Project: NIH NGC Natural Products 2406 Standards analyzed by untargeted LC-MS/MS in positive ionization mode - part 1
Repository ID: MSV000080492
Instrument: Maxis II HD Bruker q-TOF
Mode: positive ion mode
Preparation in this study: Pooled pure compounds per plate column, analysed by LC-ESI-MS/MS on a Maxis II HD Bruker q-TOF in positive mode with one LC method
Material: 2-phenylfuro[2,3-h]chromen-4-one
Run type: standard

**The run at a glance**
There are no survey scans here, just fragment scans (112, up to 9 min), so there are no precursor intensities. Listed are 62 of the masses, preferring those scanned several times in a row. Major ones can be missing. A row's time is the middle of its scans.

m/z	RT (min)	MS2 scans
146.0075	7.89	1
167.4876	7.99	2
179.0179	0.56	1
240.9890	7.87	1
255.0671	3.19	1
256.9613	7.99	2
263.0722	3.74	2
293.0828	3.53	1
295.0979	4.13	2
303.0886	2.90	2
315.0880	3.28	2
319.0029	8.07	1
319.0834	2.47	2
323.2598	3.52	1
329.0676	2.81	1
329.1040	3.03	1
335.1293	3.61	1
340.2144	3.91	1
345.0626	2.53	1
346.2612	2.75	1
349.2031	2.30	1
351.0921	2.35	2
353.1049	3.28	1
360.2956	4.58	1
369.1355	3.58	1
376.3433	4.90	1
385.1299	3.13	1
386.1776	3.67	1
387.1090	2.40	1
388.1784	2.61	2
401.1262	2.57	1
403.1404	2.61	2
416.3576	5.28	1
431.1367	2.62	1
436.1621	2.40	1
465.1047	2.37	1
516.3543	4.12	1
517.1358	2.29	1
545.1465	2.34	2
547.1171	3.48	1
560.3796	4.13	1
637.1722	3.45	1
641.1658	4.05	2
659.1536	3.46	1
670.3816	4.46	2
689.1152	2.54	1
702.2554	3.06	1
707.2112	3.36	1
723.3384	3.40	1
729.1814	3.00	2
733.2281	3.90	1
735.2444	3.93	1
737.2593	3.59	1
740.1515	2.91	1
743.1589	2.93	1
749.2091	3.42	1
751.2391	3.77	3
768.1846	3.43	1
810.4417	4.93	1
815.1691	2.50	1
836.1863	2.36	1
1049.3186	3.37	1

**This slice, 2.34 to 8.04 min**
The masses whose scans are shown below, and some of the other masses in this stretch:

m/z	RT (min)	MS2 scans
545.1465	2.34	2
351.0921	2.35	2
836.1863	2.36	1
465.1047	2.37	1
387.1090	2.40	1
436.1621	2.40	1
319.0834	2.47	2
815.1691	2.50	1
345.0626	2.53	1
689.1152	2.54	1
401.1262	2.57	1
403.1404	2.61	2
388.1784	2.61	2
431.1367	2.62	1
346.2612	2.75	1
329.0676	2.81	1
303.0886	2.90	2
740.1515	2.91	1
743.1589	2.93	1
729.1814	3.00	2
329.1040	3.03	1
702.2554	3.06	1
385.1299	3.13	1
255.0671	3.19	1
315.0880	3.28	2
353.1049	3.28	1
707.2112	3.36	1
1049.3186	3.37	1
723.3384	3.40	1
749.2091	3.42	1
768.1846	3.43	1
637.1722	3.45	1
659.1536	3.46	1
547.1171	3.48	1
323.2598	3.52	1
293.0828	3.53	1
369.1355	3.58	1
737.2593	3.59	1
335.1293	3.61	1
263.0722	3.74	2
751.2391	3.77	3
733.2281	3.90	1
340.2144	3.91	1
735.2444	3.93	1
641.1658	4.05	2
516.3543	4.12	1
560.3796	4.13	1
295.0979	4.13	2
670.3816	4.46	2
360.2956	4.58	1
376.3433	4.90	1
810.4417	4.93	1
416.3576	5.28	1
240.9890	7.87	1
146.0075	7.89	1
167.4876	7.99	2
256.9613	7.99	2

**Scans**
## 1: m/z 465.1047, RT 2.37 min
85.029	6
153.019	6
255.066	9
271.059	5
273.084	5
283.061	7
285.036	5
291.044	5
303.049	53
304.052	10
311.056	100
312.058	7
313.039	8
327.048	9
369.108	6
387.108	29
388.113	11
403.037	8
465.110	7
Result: Ion formula probably C21H21O12+. Class: Flavonoids.
Assigned peaks:
- 85.029 = C4H5O2+
- 153.019 = C7H5O4+
- 255.066 = C15H11O4+
- 271.059 = C15H11O5+
- 283.061 = C16H11O5+
- 285.036 = C15H9O6+
- 303.049 = C15H11O7+
- 311.056 = C17H11O6+
- 313.039 = C9H13O12+
- 327.048 = C17H11O7+
- 387.108 = C20H19O8+

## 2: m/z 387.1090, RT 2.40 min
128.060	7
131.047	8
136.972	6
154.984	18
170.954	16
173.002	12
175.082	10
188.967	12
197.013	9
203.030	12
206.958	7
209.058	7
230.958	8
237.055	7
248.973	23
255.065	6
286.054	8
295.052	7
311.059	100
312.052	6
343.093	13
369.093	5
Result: Ion formula probably C20H19O8+. A better scan would help confirm this. Much of the strong signal is not assigned to this ion.

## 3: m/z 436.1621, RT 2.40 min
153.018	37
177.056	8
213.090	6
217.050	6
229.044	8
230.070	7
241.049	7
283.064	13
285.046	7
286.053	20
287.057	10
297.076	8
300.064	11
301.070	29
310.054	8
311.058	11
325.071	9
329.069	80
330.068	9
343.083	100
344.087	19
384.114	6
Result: Ion formula probably C21H26NO9+.
Assigned peaks:
- 153.018 = C7H5O4+
- 177.056 = C10H9O3+
- 213.090 = C14H13O2+
- 217.050 = C12H9O4+
- 241.049 = C14H9O4+
- 286.053 = C11H12NO8+
- 301.070 = C16H13O6+
- 310.054 = C13H12NO8+
- 325.071 = C18H13O6+
- 343.083 = C18H15O7+

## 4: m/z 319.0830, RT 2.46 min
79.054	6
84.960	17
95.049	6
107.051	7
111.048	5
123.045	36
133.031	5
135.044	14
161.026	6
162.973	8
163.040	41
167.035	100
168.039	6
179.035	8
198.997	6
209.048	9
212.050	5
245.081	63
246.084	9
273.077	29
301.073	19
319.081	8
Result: [M+H]+ of C16H14O7; best candidate, uncertain: COc1cc(O)c2c(c1)OC(c1ccc(O)c(O)c1)C(O)C2=O. Class: Flavonoids.
Assigned peaks:
- 79.054 = C6H7+
- 95.049 = C6H7O+
- 107.051 = C7H7O+
- 123.045 = C7H7O2+
- 135.044 = C8H7O2+
- 163.040 = C9H7O3+
- 167.035 = C8H7O4+
- 179.035 = C9H7O4+
- 245.081 = C14H13O4+
- 273.077 = C15H13O5+
- 301.073 = C16H13O6+
- 319.081 = C16H15O7+ precursor
Possible structures for C16H14O7 [M+H]+ (probability):
- COc1cc(O)c2c(c1)OC(c1ccc(O)c(O)c1)C(O)C2=O 0.55
- Cc1c(O)cc2c(c1O)C(=O)C(O)C(c1ccc(O)c(O)c1)O2 0.11
- Cc1c(O)cc(O)c2c1OC(c1ccc(O)c(O)c1)C(O)C2=O 0.05
- other 0.29

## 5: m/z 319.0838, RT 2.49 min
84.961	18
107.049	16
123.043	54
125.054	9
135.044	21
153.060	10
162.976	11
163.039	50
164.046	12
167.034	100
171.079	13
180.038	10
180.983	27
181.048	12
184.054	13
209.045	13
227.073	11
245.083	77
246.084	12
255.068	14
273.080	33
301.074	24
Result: [M+H]+ of C16H14O7; best candidate, uncertain: COc1cc(O)c2c(c1)OC(c1ccc(O)c(O)c1)C(O)C2=O. Class: Flavonoids.
Assigned peaks:
- 107.049 = C7H7O+
- 123.043 = C7H7O2+
- 135.044 = C8H7O2+
- 163.039 = C9H7O3+
- 167.034 = C8H7O4+
- 171.079 = C12H11O+
- 181.048 = C9H9O4+
- 209.045 = C10H9O5+
- 245.083 = C14H13O4+
- 255.068 = C15H11O4+
- 301.074 = C16H13O6+
Possible structures for C16H14O7 [M+H]+ (probability):
- COc1cc(O)c2c(c1)OC(c1ccc(O)c(O)c1)C(O)C2=O 0.54
- Cc1c(O)cc2c(c1O)C(=O)C(O)C(c1ccc(O)c(O)c1)O2 0.11
- Cc1c(O)cc(O)c2c1OC(c1ccc(O)c(O)c1)C(O)C2=O 0.05
- other 0.30

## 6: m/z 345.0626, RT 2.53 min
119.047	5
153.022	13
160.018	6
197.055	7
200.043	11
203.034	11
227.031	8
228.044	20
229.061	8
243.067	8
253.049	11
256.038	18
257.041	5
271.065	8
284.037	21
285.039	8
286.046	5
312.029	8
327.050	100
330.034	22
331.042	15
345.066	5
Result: Ion formula probably C17H13O8+.
Assigned peaks:
- 203.034 = C11H7O4+
- 243.067 = C14H11O4+
- 253.049 = C15H9O4+
- 327.050 = C17H11O7+
- 331.042 = C16H11O8+

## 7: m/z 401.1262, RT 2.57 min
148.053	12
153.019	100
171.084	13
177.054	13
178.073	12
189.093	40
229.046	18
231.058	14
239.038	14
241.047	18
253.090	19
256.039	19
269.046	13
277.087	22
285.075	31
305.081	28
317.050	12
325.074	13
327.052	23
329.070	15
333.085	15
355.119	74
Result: Ion formula probably C21H21O8+. A better scan would help confirm this.
Assigned peaks:
- 153.019 = C7H5O4+
- 177.054 = C10H9O3+
- 189.093 = C12H13O2+
- 241.047 = C14H9O4+
- 269.046 = C15H9O5+
- 277.087 = C18H13O3+
- 285.075 = C16H13O5+
- 305.081 = C19H13O4+
- 325.074 = C18H13O6+
- 327.052 = C17H11O7+
- 355.119 = C20H19O6+

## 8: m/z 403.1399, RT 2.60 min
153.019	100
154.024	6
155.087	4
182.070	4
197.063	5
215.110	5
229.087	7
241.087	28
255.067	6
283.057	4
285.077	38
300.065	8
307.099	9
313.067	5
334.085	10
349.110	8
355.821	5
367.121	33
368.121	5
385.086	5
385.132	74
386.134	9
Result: Ion formula probably C21H23O8+.
Assigned peaks:
- 153.019 = C7H5O4+
- 155.087 = C12H11+
- 229.087 = C14H13O3+
- 241.087 = C15H13O3+
- 255.067 = C15H11O4+
- 283.057 = C16H11O5+
- 285.077 = C16H13O5+
- 307.099 = C19H15O4+
- 313.067 = C17H13O6+
- 349.110 = C21H17O5+
- 367.121 = C21H19O6+
- 385.132 = C21H21O7+

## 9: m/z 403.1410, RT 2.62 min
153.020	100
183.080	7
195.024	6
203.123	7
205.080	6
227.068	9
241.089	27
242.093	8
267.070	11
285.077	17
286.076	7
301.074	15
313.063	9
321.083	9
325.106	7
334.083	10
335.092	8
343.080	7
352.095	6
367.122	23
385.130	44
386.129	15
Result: Ion formula probably C21H23O8+. A better scan would help confirm this.
Assigned peaks:
- 153.020 = C7H5O4+
- 183.080 = C13H11O+
- 227.068 = C14H11O3+
- 285.077 = C16H13O5+
- 301.074 = C16H13O6+
- 325.106 = C19H17O5+
- 335.092 = C20H15O5+
- 343.080 = C18H15O7+
- 367.122 = C21H19O6+
- 385.130 = C21H21O7+

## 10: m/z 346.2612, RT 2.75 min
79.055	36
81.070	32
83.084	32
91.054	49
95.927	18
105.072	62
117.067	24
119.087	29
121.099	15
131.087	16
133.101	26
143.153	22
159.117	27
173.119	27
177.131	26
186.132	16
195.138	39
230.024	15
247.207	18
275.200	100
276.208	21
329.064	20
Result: Ion formula probably C18H36NO5+. A better scan would help confirm this.
Assigned peaks:
- 79.055 = C6H7+
- 81.070 = C6H9+
- 83.084 = C6H11+
- 91.054 = C7H7+
- 105.072 = C8H9+
- 119.087 = C9H11+
- 131.087 = C10H11+
- 133.101 = C10H13+
- 159.117 = C12H15+
- 173.119 = C9H17O3+
- 247.207 = C17H27O+
- 275.200 = C18H27O2+

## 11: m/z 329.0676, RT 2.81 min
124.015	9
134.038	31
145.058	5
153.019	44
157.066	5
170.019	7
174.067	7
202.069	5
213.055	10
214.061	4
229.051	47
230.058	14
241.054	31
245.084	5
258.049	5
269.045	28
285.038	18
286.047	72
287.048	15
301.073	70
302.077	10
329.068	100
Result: Ion C17H13O7+, likely [M+H]+ of C17H12O7; structure open.
Assigned peaks:
- 153.019 = C7H5O4+
- 157.066 = C11H9O+
- 213.055 = C13H9O3+
- 229.051 = C13H9O4+
- 269.045 = C15H9O5+
- 285.038 = C15H9O6+
- 301.073 = C16H13O6+
- 329.068 = C17H13O7+ precursor
Possible structures for C17H12O7 [M+H]+ (probability):
- COc1c(O)cc(-c2coc3cc(O)cc(O)c3c2=O)cc1C=O 0.10
- other 0.90

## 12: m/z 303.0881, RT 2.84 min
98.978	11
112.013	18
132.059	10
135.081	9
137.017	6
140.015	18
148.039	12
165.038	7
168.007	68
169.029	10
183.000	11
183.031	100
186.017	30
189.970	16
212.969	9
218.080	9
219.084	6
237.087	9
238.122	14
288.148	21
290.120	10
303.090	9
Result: Ion formula probably C16H15O6+. Much of the strong signal is not assigned to this ion.

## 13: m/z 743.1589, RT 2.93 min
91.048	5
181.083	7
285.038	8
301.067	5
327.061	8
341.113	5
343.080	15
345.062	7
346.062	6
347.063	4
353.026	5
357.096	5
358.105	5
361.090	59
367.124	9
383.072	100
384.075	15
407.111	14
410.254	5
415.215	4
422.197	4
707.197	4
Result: Ion formula probably C36H32NaO16+.
Assigned peaks:
- 181.083 = C8H14NaO3+
- 341.113 = C21H18NaO3+

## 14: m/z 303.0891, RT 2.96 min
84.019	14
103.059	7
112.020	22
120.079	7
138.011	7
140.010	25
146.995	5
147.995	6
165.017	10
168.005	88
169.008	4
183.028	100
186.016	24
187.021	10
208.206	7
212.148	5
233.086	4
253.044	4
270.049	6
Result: Ion C16H15O6+, likely [M+H]+ of C16H14O6; structure open.
Assigned peaks:
- 165.017 = C8H5O4+
- 183.028 = C8H7O5+
Possible structures for C16H14O6 [M+H]+ (probability):
- 5,7-Dihydroxy-2-(2-hydroxyphenyl)-8-methoxychroman-4-one, COc1c(O)cc(O)c2c1OC(c1ccccc1O)CC2=O 0.06
- 6-Methoxynaringenin, COc1c(O)cc2c(c1O)C(=O)CC(c1ccc(O)cc1)O2 0.04
- other 0.90

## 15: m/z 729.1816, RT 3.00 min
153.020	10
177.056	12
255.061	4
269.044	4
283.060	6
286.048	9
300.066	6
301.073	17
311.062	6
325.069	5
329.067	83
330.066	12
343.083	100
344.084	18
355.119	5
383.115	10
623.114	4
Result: Ion formula probably C36H34NaO15+. This ion alone may not settle the call.
Assigned peaks:
- 153.020 = C7H5O4+
- 177.056 = C10H9O3+
- 255.061 = C13H12NaO4+
- 301.073 = C16H13O6+

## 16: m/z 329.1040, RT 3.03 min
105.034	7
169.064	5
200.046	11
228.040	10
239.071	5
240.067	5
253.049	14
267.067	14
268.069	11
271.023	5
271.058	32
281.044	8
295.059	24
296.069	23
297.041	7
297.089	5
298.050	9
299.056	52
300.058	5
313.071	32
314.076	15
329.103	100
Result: Ion C18H17O6+, likely [M+H]+ of C18H16O6; structure open.
Assigned peaks:
- 105.034 = C7H5O+
- 169.064 = C12H9O+
- 239.071 = C15H11O3+
- 253.049 = C15H9O4+
- 267.067 = C16H11O4+
- 271.058 = C15H11O5+
- 281.044 = C16H9O5+
- 295.059 = C17H11O5+
- 299.056 = C16H11O6+
- 313.071 = C17H13O6+
- 329.103 = C18H17O6+ precursor
Possible structures for C18H16O6 [M+H]+ (probability):
- Alnustin, COc1cc2oc(-c3ccccc3)c(OC)c(=O)c2c(O)c1OC 0.10
- Methylgnaphaliin, COc1cc(O)c2c(=O)c(OC)c(-c3ccccc3)oc2c1OC 0.04
- 6-hydroxy-2-(3,4,5-trimethoxyphenyl)chromen-4-one, COc1cc(-c2cc(=O)c3cc(O)ccc3o2)cc(OC)c1OC 0.04
- other 0.82

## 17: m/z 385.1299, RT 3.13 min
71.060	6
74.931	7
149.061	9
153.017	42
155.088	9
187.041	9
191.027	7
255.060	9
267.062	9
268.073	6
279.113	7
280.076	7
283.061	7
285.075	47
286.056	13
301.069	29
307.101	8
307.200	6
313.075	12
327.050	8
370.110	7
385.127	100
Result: Ion C21H21O7+, likely [M+H]+ of C21H20O7; structure open. A better scan would help confirm this.
Assigned peaks:
- 149.061 = C9H9O2+
- 153.017 = C7H5O4+
- 187.041 = C11H7O3+
- 267.062 = C16H11O4+
- 283.061 = C16H11O5+
- 285.075 = C16H13O5+
- 301.069 = C16H13O6+
- 327.050 = C17H11O7+
- 385.127 = C21H21O7+ precursor

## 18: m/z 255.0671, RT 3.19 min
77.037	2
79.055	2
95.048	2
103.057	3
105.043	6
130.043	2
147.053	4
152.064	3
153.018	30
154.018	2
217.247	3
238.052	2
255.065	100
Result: Ion C15H11O4+, likely [M+H]+ of C15H10O4; structure open.
Assigned peaks:
- 153.018 = C7H5O4+
- 255.065 = C15H11O4+ precursor
Possible structures for C15H10O4 [M+H]+ (probability):
- Chrysin, O=c1cc(-c2ccccc2)oc2cc(O)cc(O)c12 0.21
- other 0.79

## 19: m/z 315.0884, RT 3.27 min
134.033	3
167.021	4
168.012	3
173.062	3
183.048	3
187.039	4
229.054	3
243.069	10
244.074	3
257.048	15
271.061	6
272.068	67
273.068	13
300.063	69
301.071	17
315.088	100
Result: [M+H]+ of C17H14O6; best candidate, uncertain: Pilloin, COc1cc(O)c2c(=O)cc(-c3ccc(OC)c(O)c3)oc2c1.
Assigned peaks:
- 173.062 = C11H9O2+
- 187.039 = C11H7O3+
- 271.061 = C15H11O5+
- 301.071 = C16H13O6+
- 315.088 = C17H15O6+ precursor
Possible structures for C17H14O6 [M+H]+ (probability):
- Pilloin, COc1cc(O)c2c(=O)cc(-c3ccc(OC)c(O)c3)oc2c1 0.66
- Velutin, COc1cc(O)c2c(=O)cc(-c3ccc(O)c(OC)c3)oc2c1 0.08
- other 0.26

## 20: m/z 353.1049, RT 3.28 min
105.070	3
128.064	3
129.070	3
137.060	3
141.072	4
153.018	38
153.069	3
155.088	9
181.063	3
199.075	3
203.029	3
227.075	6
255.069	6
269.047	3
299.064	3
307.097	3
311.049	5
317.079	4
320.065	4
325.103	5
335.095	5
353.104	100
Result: Tentatively Semilicoisoflavone B, CC1(C)C=Cc2cc(-c3coc4cc(O)cc(O)c4c3=O)cc(O)c2O1 or a related isomer (C20H16O6, [M+H]+).
Assigned peaks:
- 105.070 = C8H9+
- 129.070 = C10H9+
- 137.060 = C8H9O2+
- 141.072 = C11H9+
- 153.018 = C7H5O4+
- 153.069 = C12H9+
- 181.063 = C13H9O+
- 199.075 = C13H11O2+
- 269.047 = C15H9O5+
- 307.097 = C19H15O4+
- 317.079 = C20H13O4+
- 335.095 = C20H15O5+
- 353.104 = C20H17O6+ precursor
Possible structures for C20H16O6 [M+H]+ (probability):
- Semilicoisoflavone B, CC1(C)C=Cc2cc(-c3coc4cc(O)cc(O)c4c3=O)cc(O)c2O1 0.28
- Licoisoflavone B, CC1(C)C=Cc2c(ccc(-c3coc4cc(O)cc(O)c4c3=O)c2O)O1 0.09
- Sophoraisoflavone A, CC1(C)C=Cc2c(O)ccc(-c3coc4cc(O)cc(O)c4c3=O)c2O1 0.05
- other 0.58

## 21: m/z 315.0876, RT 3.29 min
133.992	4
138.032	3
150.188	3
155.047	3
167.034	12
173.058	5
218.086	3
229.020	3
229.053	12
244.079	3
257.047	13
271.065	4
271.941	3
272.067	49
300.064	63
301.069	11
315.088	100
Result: [M+H]+ of C17H14O6; best candidate, uncertain: Pilloin, COc1cc(O)c2c(=O)cc(-c3ccc(OC)c(O)c3)oc2c1.
Assigned peaks:
- 167.034 = C8H7O4+
- 173.058 = C11H9O2+
- 257.047 = C14H9O5+
- 315.088 = C17H15O6+ precursor
Possible structures for C17H14O6 [M+H]+ (probability):
- Pilloin, COc1cc(O)c2c(=O)cc(-c3ccc(OC)c(O)c3)oc2c1 0.65
- Velutin, COc1cc(O)c2c(=O)cc(-c3ccc(O)c(OC)c3)oc2c1 0.08
- other 0.27

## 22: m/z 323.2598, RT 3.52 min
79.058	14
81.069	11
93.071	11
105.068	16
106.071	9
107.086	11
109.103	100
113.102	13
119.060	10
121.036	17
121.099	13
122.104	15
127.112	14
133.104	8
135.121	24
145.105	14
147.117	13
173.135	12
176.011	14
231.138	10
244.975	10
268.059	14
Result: Ion formula probably C20H35O3+.
Assigned peaks:
- 81.069 = C6H9+
- 93.071 = C7H9+
- 105.068 = C8H9+
- 107.086 = C8H11+
- 109.103 = C8H13+
- 127.112 = C8H15O+
- 147.117 = C11H15+

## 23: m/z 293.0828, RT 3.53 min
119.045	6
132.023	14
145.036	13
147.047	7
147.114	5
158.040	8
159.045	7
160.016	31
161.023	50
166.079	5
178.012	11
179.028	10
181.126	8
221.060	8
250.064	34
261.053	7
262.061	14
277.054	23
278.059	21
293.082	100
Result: Ion C18H13O4+, likely [M+H]+ of C18H12O4; structure open.
Assigned peaks:
- 159.045 = C10H7O2+
- 161.023 = C9H5O3+
- 221.060 = C15H9O2+
- 261.053 = C17H9O3+
- 293.082 = C18H13O4+ precursor
Possible structures for C18H12O4 [M+H]+ (probability):
- karanjin, COc1c(-c2ccccc2)oc2c(ccc3occc32)c1=O 0.23
- 2-(4-Methoxyphenyl)-4H-furo[2,3-h]-1-benzopyran-4-one, COc1ccc(-c2cc(=O)c3ccc4occc4c3o2)cc1 0.05
- 4H-Furo(2,3-h)-1-benzopyran-4-one, 2-(2-methoxyphenyl)-, COc1ccccc1-c1cc(=O)c2ccc3occc3c2o1 0.03
- Pongol methyl ether, COc1cccc(-c2cc(=O)c3ccc4occc4c3o2)c1 0.03
- other 0.66

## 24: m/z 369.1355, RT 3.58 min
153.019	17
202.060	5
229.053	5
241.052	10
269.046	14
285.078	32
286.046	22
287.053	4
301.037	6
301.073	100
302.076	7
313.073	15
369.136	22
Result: [M+H]+ of C21H20O6; probably COc1c(O)cc(-c2coc3cc(O)cc(O)c3c2=O)cc1CC=C(C)C or a near isomer. Class: Isoflavonoids.
Assigned peaks:
- 153.019 = C7H5O4+
- 241.052 = C14H9O4+
- 269.046 = C15H9O5+
- 285.078 = C16H13O5+
- 287.053 = C15H11O6+
- 301.073 = C16H13O6+
- 313.073 = C17H13O6+
- 369.136 = C21H21O6+ precursor
Possible structures for C21H20O6 [M+H]+ (probability):
- COc1c(O)cc(-c2coc3cc(O)cc(O)c3c2=O)cc1CC=C(C)C 0.13
- 2'-Deoxypiscerythrone, COc1cc(-c2coc3cc(O)cc(O)c3c2=O)cc(CC=C(C)C)c1O 0.03
- other 0.84

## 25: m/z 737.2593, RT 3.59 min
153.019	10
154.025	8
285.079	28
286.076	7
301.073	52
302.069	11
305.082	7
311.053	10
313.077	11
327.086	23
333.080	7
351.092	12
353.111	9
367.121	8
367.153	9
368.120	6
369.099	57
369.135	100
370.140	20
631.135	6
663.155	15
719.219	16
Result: Elutes with scan 24, and the two masses fit one molecule, C21H20O6, as [M+H]+ there and [2M+H]+ here. Tentatively COc1c(O)cc(-c2coc3cc(O)cc(O)c3c2=O)cc1CC=C(C)C or a related isomer (C21H20O6, [2M+H]+). This ion alone may not settle the call.
Assigned peaks:
- 153.019 = C7H5O4+
- 285.079 = C9H17O10+
- 305.082 = C19H13O4+
- 313.077 = C10H17O11+
- 327.086 = C18H15O6+
- 333.080 = C13H17O10+
- 351.092 = C13H19O11+
- 353.111 = C13H21O11+
- 367.153 = C22H23O5+
- 369.135 = C21H21O6+

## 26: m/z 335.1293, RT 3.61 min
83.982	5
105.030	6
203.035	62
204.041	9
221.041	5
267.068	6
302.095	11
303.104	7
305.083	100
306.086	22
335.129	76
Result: Tentatively Isopongaflavone, COc1cc2c(c3oc(-c4ccccc4)cc(=O)c13)C=CC(C)(C)O2 or a related isomer (C21H18O4, [M+H]+).
Assigned peaks:
- 203.035 = C11H7O4+
- 267.068 = C16H11O4+
- 303.104 = C20H15O3+
- 305.083 = C19H13O4+
- 335.129 = C21H19O4+ precursor

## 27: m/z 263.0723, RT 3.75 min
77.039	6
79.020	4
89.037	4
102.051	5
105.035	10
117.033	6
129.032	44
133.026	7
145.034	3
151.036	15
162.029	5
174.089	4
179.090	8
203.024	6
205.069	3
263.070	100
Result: Ion formula probably C17H11O3+.
Assigned peaks:
- 77.039 = C6H5+
- 89.037 = C7H5+
- 105.035 = C7H5O+
- 117.033 = C8H5O+
- 129.032 = C9H5O+
- 263.070 = C17H11O3+ precursor
Possible structures for C17H10O3 [M+H]+ (probability):
- 2-phenylfuro[2,3-h]chromen-4-one, O=c1cc(-c2ccccc2)oc2c1ccc1occc12 0.29
- other 0.71

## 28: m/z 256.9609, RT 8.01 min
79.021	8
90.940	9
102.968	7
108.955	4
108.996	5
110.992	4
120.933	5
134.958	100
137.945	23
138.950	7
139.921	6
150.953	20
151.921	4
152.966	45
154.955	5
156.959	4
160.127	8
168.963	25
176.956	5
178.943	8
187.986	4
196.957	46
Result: Likely inorganic or metal-containing ion.

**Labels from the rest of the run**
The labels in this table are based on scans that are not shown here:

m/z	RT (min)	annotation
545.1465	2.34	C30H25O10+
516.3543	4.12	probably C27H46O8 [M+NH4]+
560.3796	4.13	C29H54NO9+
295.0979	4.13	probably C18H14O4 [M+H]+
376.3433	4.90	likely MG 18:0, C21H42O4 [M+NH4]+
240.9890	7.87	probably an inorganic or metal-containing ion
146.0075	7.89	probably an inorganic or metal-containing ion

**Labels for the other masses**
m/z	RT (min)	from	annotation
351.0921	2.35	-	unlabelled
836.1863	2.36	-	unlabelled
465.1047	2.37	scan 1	tentatively C21H21O12+
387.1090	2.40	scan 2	tentatively C20H19O8+ (the spectrum may be mixed)
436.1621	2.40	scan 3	tentatively C21H26NO9+
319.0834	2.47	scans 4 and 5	tentatively COc1cc(O)c2c(c1)OC(c1ccc(O)c(O)c1)C(O)C2=O, C16H14O7 [M+H]+
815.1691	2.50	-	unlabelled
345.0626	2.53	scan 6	tentatively C17H13O8+
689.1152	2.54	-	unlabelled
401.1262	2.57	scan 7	tentatively C21H21O8+
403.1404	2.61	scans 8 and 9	tentatively C21H23O8+
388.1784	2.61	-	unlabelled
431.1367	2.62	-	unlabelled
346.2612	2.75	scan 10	tentatively C18H36NO5+
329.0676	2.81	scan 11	probably C17H12O7 [M+H]+
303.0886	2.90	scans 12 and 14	probably C16H14O6 [M+H]+
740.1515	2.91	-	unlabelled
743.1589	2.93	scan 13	tentatively C36H32NaO16+
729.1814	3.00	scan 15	tentatively C36H34NaO15+
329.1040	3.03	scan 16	probably C18H16O6 [M+H]+
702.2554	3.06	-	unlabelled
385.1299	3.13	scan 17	probably C21H20O7 [M+H]+
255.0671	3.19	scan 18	probably C15H10O4 [M+H]+
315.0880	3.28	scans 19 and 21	tentatively Pilloin, C17H14O6 [M+H]+
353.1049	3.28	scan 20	tentatively Semilicoisoflavone B or an isomer, C20H16O6 [M+H]+
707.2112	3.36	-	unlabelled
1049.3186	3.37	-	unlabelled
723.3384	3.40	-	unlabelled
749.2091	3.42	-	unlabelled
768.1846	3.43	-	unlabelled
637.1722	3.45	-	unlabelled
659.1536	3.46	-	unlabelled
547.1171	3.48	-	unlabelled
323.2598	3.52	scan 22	tentatively C20H35O3+
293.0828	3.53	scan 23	probably C18H12O4 [M+H]+
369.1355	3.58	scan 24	likely COc1c(O)cc(-c2coc3cc(O)cc(O)c3c2=O)cc1CC=C(C)C or an isomer, C21H20O6 [M+H]+
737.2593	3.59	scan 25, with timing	probably [2M+H]+ of the molecule that gives 369.1355 (C21H20O6)
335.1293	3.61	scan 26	tentatively Isopongaflavone or an isomer, C21H18O4 [M+H]+
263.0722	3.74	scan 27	tentatively C17H11O3+
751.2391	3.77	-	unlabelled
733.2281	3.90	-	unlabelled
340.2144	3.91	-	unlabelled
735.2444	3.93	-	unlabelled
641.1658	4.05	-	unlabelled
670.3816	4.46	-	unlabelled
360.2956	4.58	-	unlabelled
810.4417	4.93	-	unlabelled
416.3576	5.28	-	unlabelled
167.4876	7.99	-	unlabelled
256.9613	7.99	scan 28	probably an inorganic or metal-containing ion

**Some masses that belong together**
- At 3.58 min, 2 masses probably come from one molecule, likely COc1c(O)cc(-c2coc3cc(O)cc(O)c3c2=O)cc1CC=C(C)C or an isomer (C21H20O6): 369.1355 [M+H]+ and 737.2593 [2M+H]+.